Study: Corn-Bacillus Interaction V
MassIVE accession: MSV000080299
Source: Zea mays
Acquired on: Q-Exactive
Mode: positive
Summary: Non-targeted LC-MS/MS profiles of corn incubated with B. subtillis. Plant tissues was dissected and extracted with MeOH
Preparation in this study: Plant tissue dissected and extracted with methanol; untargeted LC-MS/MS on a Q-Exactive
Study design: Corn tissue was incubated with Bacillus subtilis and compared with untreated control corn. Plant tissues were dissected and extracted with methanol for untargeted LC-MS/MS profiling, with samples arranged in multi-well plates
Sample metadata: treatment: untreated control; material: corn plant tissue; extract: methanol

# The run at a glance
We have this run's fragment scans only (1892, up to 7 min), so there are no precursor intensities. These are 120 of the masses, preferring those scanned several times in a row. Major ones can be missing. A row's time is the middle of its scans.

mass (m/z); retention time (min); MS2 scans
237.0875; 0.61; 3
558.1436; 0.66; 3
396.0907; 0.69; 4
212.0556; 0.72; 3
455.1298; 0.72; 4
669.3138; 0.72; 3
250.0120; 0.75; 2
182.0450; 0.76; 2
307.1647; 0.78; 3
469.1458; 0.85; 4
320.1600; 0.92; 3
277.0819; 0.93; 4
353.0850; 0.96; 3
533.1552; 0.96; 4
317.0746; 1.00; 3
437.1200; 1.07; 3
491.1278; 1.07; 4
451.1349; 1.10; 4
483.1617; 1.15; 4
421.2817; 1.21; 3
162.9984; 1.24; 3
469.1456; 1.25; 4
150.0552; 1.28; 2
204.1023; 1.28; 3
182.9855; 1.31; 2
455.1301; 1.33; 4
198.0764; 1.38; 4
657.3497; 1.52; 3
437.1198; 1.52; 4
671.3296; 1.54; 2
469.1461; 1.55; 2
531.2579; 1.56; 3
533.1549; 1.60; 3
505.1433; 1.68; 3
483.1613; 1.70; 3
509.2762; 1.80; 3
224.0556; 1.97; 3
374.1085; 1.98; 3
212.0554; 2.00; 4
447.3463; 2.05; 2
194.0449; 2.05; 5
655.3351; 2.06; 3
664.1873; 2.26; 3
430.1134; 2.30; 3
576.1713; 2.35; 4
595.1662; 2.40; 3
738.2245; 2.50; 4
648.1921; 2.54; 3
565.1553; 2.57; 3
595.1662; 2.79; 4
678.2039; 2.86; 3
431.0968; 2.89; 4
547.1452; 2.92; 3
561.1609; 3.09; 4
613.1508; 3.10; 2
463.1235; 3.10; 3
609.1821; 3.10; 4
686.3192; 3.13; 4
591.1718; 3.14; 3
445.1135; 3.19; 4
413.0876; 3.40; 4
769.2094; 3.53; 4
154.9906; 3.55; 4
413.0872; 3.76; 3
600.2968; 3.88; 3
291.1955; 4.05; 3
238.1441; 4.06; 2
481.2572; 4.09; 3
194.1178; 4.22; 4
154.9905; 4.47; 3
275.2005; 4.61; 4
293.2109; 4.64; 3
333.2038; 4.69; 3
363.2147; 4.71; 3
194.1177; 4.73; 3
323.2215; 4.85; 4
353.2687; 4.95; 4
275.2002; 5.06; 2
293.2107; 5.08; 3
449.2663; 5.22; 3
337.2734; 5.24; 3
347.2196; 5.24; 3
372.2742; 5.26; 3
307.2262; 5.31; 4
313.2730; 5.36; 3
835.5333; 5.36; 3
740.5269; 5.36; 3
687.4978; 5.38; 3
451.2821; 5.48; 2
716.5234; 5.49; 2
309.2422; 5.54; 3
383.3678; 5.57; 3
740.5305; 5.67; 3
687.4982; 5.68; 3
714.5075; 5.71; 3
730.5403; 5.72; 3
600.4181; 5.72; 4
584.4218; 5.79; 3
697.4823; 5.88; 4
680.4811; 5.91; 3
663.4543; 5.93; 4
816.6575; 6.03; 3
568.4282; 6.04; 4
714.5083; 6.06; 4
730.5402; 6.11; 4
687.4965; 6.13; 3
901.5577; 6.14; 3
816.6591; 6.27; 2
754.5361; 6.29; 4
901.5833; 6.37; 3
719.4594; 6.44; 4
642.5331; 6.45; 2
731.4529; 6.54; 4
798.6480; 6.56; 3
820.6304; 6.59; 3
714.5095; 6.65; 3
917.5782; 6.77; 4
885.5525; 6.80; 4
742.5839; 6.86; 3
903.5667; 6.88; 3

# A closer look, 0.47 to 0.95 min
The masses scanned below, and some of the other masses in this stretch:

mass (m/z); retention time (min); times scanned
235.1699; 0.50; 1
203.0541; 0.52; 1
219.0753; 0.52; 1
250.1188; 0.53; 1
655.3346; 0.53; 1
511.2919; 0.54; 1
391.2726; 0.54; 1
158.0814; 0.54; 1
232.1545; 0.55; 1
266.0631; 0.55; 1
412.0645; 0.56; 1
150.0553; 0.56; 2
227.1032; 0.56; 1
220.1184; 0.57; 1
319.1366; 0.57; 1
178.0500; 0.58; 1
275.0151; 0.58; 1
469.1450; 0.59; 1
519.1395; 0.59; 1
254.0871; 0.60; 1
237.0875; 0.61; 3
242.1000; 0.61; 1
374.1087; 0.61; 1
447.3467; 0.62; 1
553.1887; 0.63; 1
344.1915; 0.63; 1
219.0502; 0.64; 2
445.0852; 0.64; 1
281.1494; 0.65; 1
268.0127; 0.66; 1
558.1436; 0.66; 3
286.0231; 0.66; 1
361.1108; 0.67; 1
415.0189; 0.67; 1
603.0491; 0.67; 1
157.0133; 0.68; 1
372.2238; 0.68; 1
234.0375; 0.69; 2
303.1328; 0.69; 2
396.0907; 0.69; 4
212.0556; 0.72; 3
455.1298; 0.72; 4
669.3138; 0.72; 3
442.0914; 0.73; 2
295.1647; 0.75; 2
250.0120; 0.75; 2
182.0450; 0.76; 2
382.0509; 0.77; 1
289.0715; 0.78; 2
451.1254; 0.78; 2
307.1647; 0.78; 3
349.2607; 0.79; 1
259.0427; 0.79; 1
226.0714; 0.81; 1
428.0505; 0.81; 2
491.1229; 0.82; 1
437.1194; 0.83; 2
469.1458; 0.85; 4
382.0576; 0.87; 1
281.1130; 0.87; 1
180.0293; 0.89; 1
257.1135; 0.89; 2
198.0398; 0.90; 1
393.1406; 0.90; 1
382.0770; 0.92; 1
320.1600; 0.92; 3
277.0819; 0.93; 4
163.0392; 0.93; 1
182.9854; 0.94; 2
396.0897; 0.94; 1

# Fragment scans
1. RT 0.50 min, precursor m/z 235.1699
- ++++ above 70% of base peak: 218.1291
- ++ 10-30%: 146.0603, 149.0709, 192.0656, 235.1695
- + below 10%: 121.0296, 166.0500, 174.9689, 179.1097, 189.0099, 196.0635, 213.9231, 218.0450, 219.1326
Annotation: Ion formula probably C15H23O2+. A better scan would help confirm this.

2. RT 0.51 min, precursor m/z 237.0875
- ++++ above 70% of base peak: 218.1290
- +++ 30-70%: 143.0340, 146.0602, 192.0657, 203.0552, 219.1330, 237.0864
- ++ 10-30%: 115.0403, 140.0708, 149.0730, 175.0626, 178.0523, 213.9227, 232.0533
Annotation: Ion formula C11H13N2O4+; adduct and structure open. A better scan would help confirm this. Some main peaks are unassigned, so the spectrum may be mixed.

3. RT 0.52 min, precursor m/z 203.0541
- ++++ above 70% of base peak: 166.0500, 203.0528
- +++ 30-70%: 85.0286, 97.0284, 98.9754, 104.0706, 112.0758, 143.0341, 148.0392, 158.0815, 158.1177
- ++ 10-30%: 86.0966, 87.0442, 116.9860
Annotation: Neutral losses: C2H4O2 to 143.0341. By mass alone: 143.0341 C6H7O4+, 97.0284 C5H5O2+, 87.0442 C4H7O2+, 85.0286 C4H5O2+. No confident formula. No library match.

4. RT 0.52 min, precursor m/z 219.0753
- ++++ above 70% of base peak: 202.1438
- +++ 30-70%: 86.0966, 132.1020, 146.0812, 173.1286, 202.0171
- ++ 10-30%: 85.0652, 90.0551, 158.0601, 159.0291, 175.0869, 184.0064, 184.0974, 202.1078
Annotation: By mass alone: 146.0812 C6H12NO3+, 90.0551 C3H8NO2+, 85.0652 C5H9O+. No confident formula. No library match.

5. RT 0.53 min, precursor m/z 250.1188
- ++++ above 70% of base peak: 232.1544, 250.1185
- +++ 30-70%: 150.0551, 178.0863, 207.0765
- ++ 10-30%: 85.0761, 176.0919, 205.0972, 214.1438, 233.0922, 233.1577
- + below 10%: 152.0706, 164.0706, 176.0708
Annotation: Ion C12H16N3O3+, likely [M+H]+ of C12H15N3O3; structure open. Confidence 0.77.
Peaks:
- 85.0761 C4H9N2+
- 150.0551 C8H8NO2+
- 152.0706 C8H10NO2+ loss of C4H6N2O
- 164.0706 C9H10NO2+ loss of C3H6N2O
- 176.0708 C10H10NO2+ loss of C2H6N2O
- 178.0863 C10H12NO2+ loss of C2H4N2O
- 205.0972 C11H13N2O2+ loss of CH3NO
- 207.0765 C10H11N2O3+ loss of C2H5N
- 233.0922 C12H13N2O3+ loss of NH3
- 250.1185 precursor

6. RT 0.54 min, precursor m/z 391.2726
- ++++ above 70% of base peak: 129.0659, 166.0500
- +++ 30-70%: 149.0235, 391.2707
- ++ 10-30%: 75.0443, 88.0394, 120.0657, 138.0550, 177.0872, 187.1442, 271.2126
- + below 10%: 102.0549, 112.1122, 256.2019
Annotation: Ion formula probably C21H35N4O3+. Confidence 0.56.
Peaks:
- 75.0443 C3H7O2+
- 88.0394 C3H6NO2+
- 102.0549 C4H8NO2+
- 112.1122 C7H14N+
- 120.0657 C4H10NO3+
- 129.0659 C5H9N2O2+
- 138.0550 C7H8NO2+
- 149.0235 C8H5O3+
- 166.0500 C8H8NO3+
- 187.1442 C9H19N2O2+
- 256.2019 C13H26N3O2+
- 271.2126 C13H27N4O2+
- 391.2707 precursor

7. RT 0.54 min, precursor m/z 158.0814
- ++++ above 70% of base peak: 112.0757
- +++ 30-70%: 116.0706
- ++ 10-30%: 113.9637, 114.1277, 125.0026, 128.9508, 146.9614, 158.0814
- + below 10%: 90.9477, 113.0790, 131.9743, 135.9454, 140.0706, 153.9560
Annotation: [M+H]+ of C7H11NO3; a weak lead is N-acetylproline, CC(=O)N1CCCC1C(=O)O or something close to it. Confidence 0.52.
Chance of each structure for C7H11NO3 [M+H]+:
- N-acetylproline, CC(=O)N1CCCC1C(=O)O 0.49
- other 0.51
Peaks:
- 112.0757 C6H10NO+ loss of CH2O2
- 116.0706 C5H10NO2+ loss of C2H2O
- 140.0706 C7H10NO2+ loss of H2O
- 158.0814 precursor

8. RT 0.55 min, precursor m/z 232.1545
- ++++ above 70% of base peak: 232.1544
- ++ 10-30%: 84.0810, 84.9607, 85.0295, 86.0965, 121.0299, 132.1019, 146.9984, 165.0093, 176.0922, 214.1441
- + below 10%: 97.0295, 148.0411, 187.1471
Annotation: Ion formula probably C11H22NO4+. A better scan would help confirm this.

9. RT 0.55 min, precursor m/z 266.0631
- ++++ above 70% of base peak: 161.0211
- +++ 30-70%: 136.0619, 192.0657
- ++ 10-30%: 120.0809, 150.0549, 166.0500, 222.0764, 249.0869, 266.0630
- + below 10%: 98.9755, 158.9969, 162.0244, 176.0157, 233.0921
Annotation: Ion formula probably C10H13NNaO6+. Confidence 0.56.
Peaks:
- 120.0809 C8H10N+
- 150.0549 C8H8NO2+
- 161.0211 C7H6NaO3+
- 166.0500 C8H8NO3+
- 176.0157 C3H7NNaO6+ loss of C7H6
- 192.0657 C10H10NO3+
- 266.0630 precursor

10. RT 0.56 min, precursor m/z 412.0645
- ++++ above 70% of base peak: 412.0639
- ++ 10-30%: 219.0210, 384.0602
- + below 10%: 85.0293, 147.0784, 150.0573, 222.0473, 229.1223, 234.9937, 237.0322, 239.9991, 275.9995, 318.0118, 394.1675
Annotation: Ion formula probably C15H19KNO10+. Another ion of the same compound would help confirm this.

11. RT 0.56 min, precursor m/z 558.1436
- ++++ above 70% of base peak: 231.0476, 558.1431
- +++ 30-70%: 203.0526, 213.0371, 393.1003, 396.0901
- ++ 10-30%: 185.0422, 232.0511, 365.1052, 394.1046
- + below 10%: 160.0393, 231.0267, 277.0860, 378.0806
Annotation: Ion C21H29NNaO15+, likely [M+Na]+ of C21H29NO15; structure open. Confidence 0.77.
Peaks:
- 160.0393 C9H6NO2+
- 185.0422 C6H10NaO5+
- 203.0526 C6H12NaO6+
- 213.0371 C7H10NaO6+
- 231.0267 C10H8NaO5+
- 231.0476 C7H12NaO7+
- 277.0860 C18H13O3+
- 365.1052 C12H22NaO11+
- 378.0806 C15H17NNaO9+
- 393.1003 C13H22NaO12+
- 396.0901 C15H19NNaO10+
- 558.1431 precursor

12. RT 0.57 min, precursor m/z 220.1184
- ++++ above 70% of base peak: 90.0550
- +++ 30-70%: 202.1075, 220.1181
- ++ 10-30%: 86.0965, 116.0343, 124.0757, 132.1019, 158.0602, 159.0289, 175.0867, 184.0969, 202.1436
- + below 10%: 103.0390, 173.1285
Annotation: C9H17NO5, [M+H]+: pantothenic acid or an isomer (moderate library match). N(CCC(=O)O)C(=O)C(O)C(C)(C)CO. Class: Organic oxygen compounds > Organooxygen compounds.
Peaks:
- 86.0965 C5H12N+
- 90.0550 C3H8NO2+
- 116.0343 C4H6NO3+
- 124.0757 C7H10NO+
- 184.0969 C9H14NO3+ loss of 2 H2O
- 202.1075 C9H16NO4+ loss of H2O
- 220.1181 precursor

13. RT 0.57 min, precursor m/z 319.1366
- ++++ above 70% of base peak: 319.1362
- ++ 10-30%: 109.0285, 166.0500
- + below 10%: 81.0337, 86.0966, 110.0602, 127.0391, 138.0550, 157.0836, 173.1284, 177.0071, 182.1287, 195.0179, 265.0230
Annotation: Neutral losses: C6H10O5 to 157.0836. By mass alone: 138.0550 C7H8NO2+, 127.0391 C6H7O3+, 110.0602 C6H8NO+, 109.0285 C6H5O2+, 86.0966 C5H12N+, 81.0337 C5H5O+. No confident formula. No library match.

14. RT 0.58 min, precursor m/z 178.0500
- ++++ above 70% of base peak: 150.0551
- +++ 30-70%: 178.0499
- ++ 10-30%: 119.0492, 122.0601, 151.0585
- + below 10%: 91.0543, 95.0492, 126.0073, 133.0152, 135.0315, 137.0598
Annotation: Ion C9H8NO3+, likely [M+H]+ of C9H7NO3; structure open. Confidence 0.79.
Chance of each structure for C9H7NO3 [M+H]+:
- 5-Methoxyisatin, COc1ccc2c(c1)C(=O)C(=O)N2 0.18
- other 0.82
Peaks:
- 91.0543 C7H7+ loss of C2HNO3
- 95.0492 C6H7O+ loss of C3HNO2
- 119.0492 C8H7O+ loss of CHNO2
- 122.0601 C7H8NO+ loss of C2O2
- 150.0551 C8H8NO2+ loss of CO
- 178.0499 precursor

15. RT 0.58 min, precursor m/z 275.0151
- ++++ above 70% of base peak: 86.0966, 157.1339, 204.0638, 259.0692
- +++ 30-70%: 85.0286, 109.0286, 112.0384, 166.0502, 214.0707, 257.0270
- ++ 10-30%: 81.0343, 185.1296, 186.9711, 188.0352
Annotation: By mass alone: 109.0286 C6H5O2+, 85.0286 C4H5O2+, 81.0343 C5H5O+. No confident formula. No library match.

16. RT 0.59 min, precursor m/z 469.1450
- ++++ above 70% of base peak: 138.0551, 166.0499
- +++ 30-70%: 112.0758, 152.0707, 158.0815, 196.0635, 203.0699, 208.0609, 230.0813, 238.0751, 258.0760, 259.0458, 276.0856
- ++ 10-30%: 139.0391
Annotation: Ion formula probably C20H25N2O11+. Confidence 0.63.
Peaks:
- 112.0758 C6H10NO+
- 138.0551 C7H8NO2+
- 139.0391 C7H7O3+
- 152.0707 C8H10NO2+
- 158.0815 C7H12NO3+
- 166.0499 C8H8NO3+
- 196.0635 C12H8N2O+•
- 203.0699 C12H11O3+
- 208.0609 C10H10NO4+
- 230.0813 C13H12NO3+
- 258.0760 C14H12NO4+
- 259.0458 C10H11O8+
- 276.0856 C14H14NO5+

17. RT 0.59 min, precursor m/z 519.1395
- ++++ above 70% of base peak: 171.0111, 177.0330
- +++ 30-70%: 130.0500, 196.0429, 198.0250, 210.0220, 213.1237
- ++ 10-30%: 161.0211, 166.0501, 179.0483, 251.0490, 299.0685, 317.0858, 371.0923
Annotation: Ion C19H27N4O11S+, likely [M+H]+ of C19H26N4O11S; structure open. Confidence 0.80.
Peaks:
- 130.0500 C5H8NO3+
- 166.0501 C8H8NO3+
- 171.0111 C7H7O3S+
- 196.0429 C9H10NO2S+
- 198.0250 C4H8NO8+
- 210.0220 C9H8NO3S+
- 213.1237 C10H17N2O3+
- 299.0685 C12H15N2O5S+
- 371.0923 C15H19N2O7S+

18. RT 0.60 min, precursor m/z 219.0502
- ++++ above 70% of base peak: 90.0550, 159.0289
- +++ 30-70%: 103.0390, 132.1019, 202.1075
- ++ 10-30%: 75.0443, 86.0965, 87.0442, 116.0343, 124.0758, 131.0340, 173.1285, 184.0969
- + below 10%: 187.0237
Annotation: Neutral losses: C2H4O2 to 159.0289. By mass alone: 116.0343 C4H6NO3+, 103.0390 C4H7O3+, 87.0442 C4H7O2+, 75.0443 C3H7O2+. No confident formula. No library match.

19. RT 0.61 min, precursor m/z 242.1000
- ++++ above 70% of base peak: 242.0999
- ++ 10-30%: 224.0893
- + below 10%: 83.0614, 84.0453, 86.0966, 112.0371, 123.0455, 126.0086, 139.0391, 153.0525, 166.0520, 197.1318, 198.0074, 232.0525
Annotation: Appears at about the same time as scan 12, and together they fit one molecule, C9H17NO5, as [M+H]+ there and [M+Na]+ here. [M+Na]+ of C9H17NO5; best candidate, uncertain: pantothenic acid, CC(C)(CO)C(O)C(=O)NCCC(=O)O.

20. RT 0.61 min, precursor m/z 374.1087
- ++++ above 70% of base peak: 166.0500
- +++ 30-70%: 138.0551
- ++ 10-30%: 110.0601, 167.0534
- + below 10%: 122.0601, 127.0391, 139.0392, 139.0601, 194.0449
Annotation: Likely DIMBOA + O-Hex, COc1ccc2c(c1)OC(OC1OC(CO)C(O)C(O)C1O)C(=O)N2O or a close isomer (C15H19NO10, [M+H]+). Confidence 0.72.
Peaks:
- 110.0601 C6H8NO+
- 122.0601 C7H8NO+
- 127.0391 C6H7O3+
- 138.0551 C7H8NO2+
- 139.0392 C7H7O3+
- 166.0500 C8H8NO3+
- 194.0449 C9H8NO4+

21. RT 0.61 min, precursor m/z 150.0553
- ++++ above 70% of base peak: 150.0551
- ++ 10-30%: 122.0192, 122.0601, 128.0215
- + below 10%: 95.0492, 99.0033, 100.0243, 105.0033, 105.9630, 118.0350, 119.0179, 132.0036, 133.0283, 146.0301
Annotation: Ion C8H8NO2+, likely [M+H]+ of C8H7NO2; structure open.

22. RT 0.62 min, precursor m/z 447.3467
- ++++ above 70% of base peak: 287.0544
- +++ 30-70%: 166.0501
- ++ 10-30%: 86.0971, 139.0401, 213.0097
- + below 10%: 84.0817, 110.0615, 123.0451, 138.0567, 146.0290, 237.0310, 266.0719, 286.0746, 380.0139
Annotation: By mass alone: 86.0971 C5H12N+. No confident formula. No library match.

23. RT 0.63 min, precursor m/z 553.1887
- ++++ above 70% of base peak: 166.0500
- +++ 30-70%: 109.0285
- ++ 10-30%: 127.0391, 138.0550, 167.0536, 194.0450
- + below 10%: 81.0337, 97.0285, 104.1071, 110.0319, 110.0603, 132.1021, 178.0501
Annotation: Elutes with scan 11, and the two masses fit one molecule, C21H29NO15, as [M+Na]+ there and [M+NH4]+ here. So this ion is probably C21H33N2O15+.
Peaks:
- 97.0285 C5H5O2+
- 109.0285 C6H5O2+
- 127.0391 C6H7O3+
- 132.1021 C6H14NO2+
- 138.0550 C7H8NO2+
- 166.0500 C8H8NO3+
- 178.0501 C9H8NO3+
- 194.0450 C9H8NO4+

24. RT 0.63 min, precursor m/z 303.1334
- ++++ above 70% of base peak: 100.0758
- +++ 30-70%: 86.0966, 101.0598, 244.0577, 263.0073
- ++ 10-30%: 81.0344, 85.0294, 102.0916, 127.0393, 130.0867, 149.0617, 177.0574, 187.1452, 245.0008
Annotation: By mass alone: 130.0867 C6H12NO2+, 127.0393 C6H7O3+, 102.0916 C5H12NO+, 101.0598 C5H9O2+, 100.0758 C5H10NO+, 86.0966 C5H12N+. No confident formula. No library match.

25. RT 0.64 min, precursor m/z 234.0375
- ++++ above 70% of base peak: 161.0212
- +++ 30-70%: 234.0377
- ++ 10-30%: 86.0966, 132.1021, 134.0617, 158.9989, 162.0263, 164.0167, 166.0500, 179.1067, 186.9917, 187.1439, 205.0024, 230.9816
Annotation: Ion formula C9H9NNaO5+; adduct and structure open. Another ion of the same compound would help confirm this. Some main peaks are unassigned, so the spectrum may be mixed.

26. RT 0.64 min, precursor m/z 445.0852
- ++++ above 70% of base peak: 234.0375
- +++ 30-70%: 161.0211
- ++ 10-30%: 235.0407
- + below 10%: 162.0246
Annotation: Ion formula probably C18H18N2NaO10+. Confidence 0.89.
Peaks:
- 161.0211 C7H6NaO3+
- 234.0375 C9H9NNaO5+

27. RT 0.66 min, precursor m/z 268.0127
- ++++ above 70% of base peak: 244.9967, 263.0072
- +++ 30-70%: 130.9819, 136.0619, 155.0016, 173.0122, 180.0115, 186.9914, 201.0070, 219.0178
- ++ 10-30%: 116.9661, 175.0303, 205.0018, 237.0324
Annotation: No confident formula. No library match.

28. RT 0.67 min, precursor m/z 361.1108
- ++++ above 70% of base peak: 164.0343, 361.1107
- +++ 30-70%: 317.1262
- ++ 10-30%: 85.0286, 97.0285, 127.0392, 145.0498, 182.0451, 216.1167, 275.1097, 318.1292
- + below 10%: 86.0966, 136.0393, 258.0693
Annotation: Neutral losses: C3H2O3 to 275.1097. By mass alone: 145.0498 C6H9O4+, 127.0392 C6H7O3+, 97.0285 C5H5O2+, 86.0966 C5H12N+, 85.0286 C4H5O2+. No confident formula. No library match.

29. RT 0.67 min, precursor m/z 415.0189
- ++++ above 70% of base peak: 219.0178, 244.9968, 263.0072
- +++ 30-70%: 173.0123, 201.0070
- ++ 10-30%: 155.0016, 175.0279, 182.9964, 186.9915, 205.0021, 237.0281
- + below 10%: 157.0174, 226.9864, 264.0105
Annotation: Reads as metal adduct ion. Confidence 0.69.

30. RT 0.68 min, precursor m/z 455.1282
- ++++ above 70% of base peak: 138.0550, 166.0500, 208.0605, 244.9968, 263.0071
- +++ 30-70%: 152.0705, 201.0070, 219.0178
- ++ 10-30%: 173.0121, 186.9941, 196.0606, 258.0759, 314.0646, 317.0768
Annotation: Likely calcium adduct ion: CaC13H27N4O11+. Confidence 0.60.

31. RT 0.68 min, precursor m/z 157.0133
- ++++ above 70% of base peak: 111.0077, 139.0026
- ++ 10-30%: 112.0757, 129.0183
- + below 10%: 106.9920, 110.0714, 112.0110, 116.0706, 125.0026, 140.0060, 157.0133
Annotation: Ion formula C6H5O5+; adduct and structure open. A better scan would help confirm this. Confidence 0.98.
Peaks:
- 111.0077 C5H3O3+ loss of CH2O2
- 129.0183 C5H5O4+ loss of CO
- 157.0133 precursor

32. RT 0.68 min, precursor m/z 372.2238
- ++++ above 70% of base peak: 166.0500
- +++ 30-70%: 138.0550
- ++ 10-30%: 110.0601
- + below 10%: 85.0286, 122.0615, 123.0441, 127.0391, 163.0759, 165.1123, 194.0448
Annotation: Ion formula probably C16H30N5O5+. Another ion of the same compound would help confirm this. Confidence 0.52.
Peaks:
- 110.0601 C6H8NO+
- 127.0391 C6H7O3+
- 138.0550 C7H8NO2+
- 165.1123 C7H17O4+
- 166.0500 C8H8NO3+
- 194.0448 C9H8NO4+

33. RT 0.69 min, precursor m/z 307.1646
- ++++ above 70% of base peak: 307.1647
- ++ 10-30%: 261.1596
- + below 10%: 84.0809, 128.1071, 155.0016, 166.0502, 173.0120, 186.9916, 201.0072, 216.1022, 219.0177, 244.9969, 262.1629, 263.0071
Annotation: Likely calcium adduct ion: CaC10H27N4O4+. Confidence 0.60.

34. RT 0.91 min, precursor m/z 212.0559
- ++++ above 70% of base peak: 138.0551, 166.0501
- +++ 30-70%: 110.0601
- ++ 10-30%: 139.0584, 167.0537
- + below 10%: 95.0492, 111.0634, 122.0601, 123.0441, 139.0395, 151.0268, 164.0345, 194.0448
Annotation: Likely DIMBOA, COc1ccc2c(c1)OC(O)C(=O)N2O (C9H9NO5, [M+H]+). Confidence 0.78. Likely class: Benzoxazines.
Chance of each structure for C9H9NO5 [M+H]+:
- DIMBOA, COc1ccc2c(c1)OC(O)C(=O)N2O 0.78
- other 0.22
Peaks:
- 95.0492 C6H7O+
- 110.0601 C6H8NO+
- 122.0601 C7H8NO+ loss of C2H2O4
- 123.0441 C7H7O2+ loss of C2H3NO3
- 138.0551 C7H8NO2+ loss of C2H2O3
- 139.0395 C7H7O3+ loss of C2H3NO2
- 164.0345 C8H6NO3+ loss of CH4O2
- 166.0501 C8H8NO3+ loss of CH2O2

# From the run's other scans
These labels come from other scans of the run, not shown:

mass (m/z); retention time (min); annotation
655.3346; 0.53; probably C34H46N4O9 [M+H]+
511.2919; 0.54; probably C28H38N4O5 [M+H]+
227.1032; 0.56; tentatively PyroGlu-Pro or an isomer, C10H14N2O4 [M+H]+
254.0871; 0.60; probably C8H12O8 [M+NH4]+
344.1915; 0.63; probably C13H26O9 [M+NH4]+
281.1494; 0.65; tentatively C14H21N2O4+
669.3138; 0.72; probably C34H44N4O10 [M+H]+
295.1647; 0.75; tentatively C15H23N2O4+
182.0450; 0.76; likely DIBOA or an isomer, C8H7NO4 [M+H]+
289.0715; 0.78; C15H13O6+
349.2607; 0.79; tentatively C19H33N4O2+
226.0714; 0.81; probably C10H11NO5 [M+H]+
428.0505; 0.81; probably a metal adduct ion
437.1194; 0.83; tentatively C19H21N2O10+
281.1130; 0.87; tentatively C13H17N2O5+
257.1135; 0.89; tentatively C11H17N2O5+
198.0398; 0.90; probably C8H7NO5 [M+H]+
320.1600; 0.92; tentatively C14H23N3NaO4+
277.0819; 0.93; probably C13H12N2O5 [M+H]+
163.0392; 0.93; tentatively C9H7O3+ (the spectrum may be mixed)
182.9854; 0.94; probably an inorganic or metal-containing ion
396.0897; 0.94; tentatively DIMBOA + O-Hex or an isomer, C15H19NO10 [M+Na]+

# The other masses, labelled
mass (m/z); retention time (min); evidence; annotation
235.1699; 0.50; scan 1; tentatively C15H23O2+
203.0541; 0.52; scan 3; not assigned
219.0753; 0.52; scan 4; not assigned
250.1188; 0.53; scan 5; probably C12H15N3O3 [M+H]+
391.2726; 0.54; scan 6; tentatively C21H35N4O3+
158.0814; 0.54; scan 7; tentatively N-acetylproline or an isomer, C7H11NO3 [M+H]+
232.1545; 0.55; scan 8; tentatively C11H22NO4+
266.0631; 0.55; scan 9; tentatively C10H13NNaO6+
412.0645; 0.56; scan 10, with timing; probably [M+K]+ of the molecule that gives 374.1087 (likely DIMBOA + O-Hex or an isomer)
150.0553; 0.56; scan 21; probably C8H7NO2 [M+H]+
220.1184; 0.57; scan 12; tentatively pantothenic acid or an isomer, C9H17NO5 [M+H]+
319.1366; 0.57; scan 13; not assigned
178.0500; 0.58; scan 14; probably C9H7NO3 [M+H]+
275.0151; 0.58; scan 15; not assigned
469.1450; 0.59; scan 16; tentatively C20H25N2O11+
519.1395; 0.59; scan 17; probably C19H26N4O11S [M+H]+
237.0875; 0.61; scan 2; probably C11H13N2O4+ (the spectrum may be mixed)
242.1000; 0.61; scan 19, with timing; probably [M+Na]+ of the molecule that gives 220.1184 (tentatively pantothenic acid or an isomer)
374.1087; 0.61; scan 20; likely DIMBOA + O-Hex or an isomer, C15H19NO10 [M+H]+
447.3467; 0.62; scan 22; not assigned
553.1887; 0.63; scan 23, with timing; probably [M+NH4]+ of the molecule that gives 558.1436 (C21H29NO15)
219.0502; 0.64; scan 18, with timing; probably [M+H-H2O]+ of the molecule that gives 254.0871 (C8H12O8)
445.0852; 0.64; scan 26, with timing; probably [2M+Na]+ of the molecule that gives 212.0556 (likely DIMBOA)
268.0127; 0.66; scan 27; not assigned
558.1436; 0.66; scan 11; probably C21H29NO15 [M+Na]+
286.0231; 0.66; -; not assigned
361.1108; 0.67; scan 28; not assigned
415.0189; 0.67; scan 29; probably a metal adduct ion
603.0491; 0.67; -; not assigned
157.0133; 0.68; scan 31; probably C6H5O5+
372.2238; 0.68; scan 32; tentatively C16H30N5O5+
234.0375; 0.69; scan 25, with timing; probably [M+Na]+ of the molecule that gives 212.0556 (likely DIMBOA)
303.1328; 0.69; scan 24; not assigned
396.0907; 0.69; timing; probably [M+Na]+ of the molecule that gives 374.1087 (likely DIMBOA + O-Hex or an isomer)
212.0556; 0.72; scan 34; likely DIMBOA, C9H9NO5 [M+H]+
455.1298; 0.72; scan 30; probably a calcium adduct ion
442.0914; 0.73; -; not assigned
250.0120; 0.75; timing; probably [M+K]+ of the molecule that gives 212.0556 (likely DIMBOA)
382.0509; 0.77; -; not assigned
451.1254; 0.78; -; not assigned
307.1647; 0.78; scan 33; probably a calcium adduct ion
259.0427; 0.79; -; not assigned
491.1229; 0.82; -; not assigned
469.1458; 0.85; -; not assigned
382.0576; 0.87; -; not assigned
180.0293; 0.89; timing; probably [M+H-H2O]+ of the molecule that gives 198.0398 (C8H7NO5)
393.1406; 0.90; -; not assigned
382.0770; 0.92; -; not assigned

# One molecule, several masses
- At 0.57 min, 2 masses probably come from one molecule, tentatively pantothenic acid or an isomer (C9H17NO5): 220.1184 [M+H]+ and 242.1000 [M+Na]+.
- At 0.60 min, 2 masses probably come from one molecule, C8H12O8: 254.0871 [M+NH4]+ and 219.0502 [M+H-H2O]+.
- At 0.61 min, 3 masses probably come from one molecule, likely DIMBOA + O-Hex or an isomer (C15H19NO10): 374.1087 [M+H]+, 396.0907 [M+Na]+ and 412.0645 [M+K]+.
- At 0.66 min, 2 masses probably come from one molecule, C21H29NO15: 558.1436 [M+Na]+ and 553.1887 [M+NH4]+.
- At 0.72 min, 4 masses probably come from one molecule, likely DIMBOA (C9H9NO5): 212.0556 [M+H]+, 234.0375 [M+Na]+, 250.0120 [M+K]+ and 445.0852 [2M+Na]+.
- At 0.90 min, 2 masses probably come from one molecule, C8H7NO5: 198.0398 [M+H]+ and 180.0293 [M+H-H2O]+.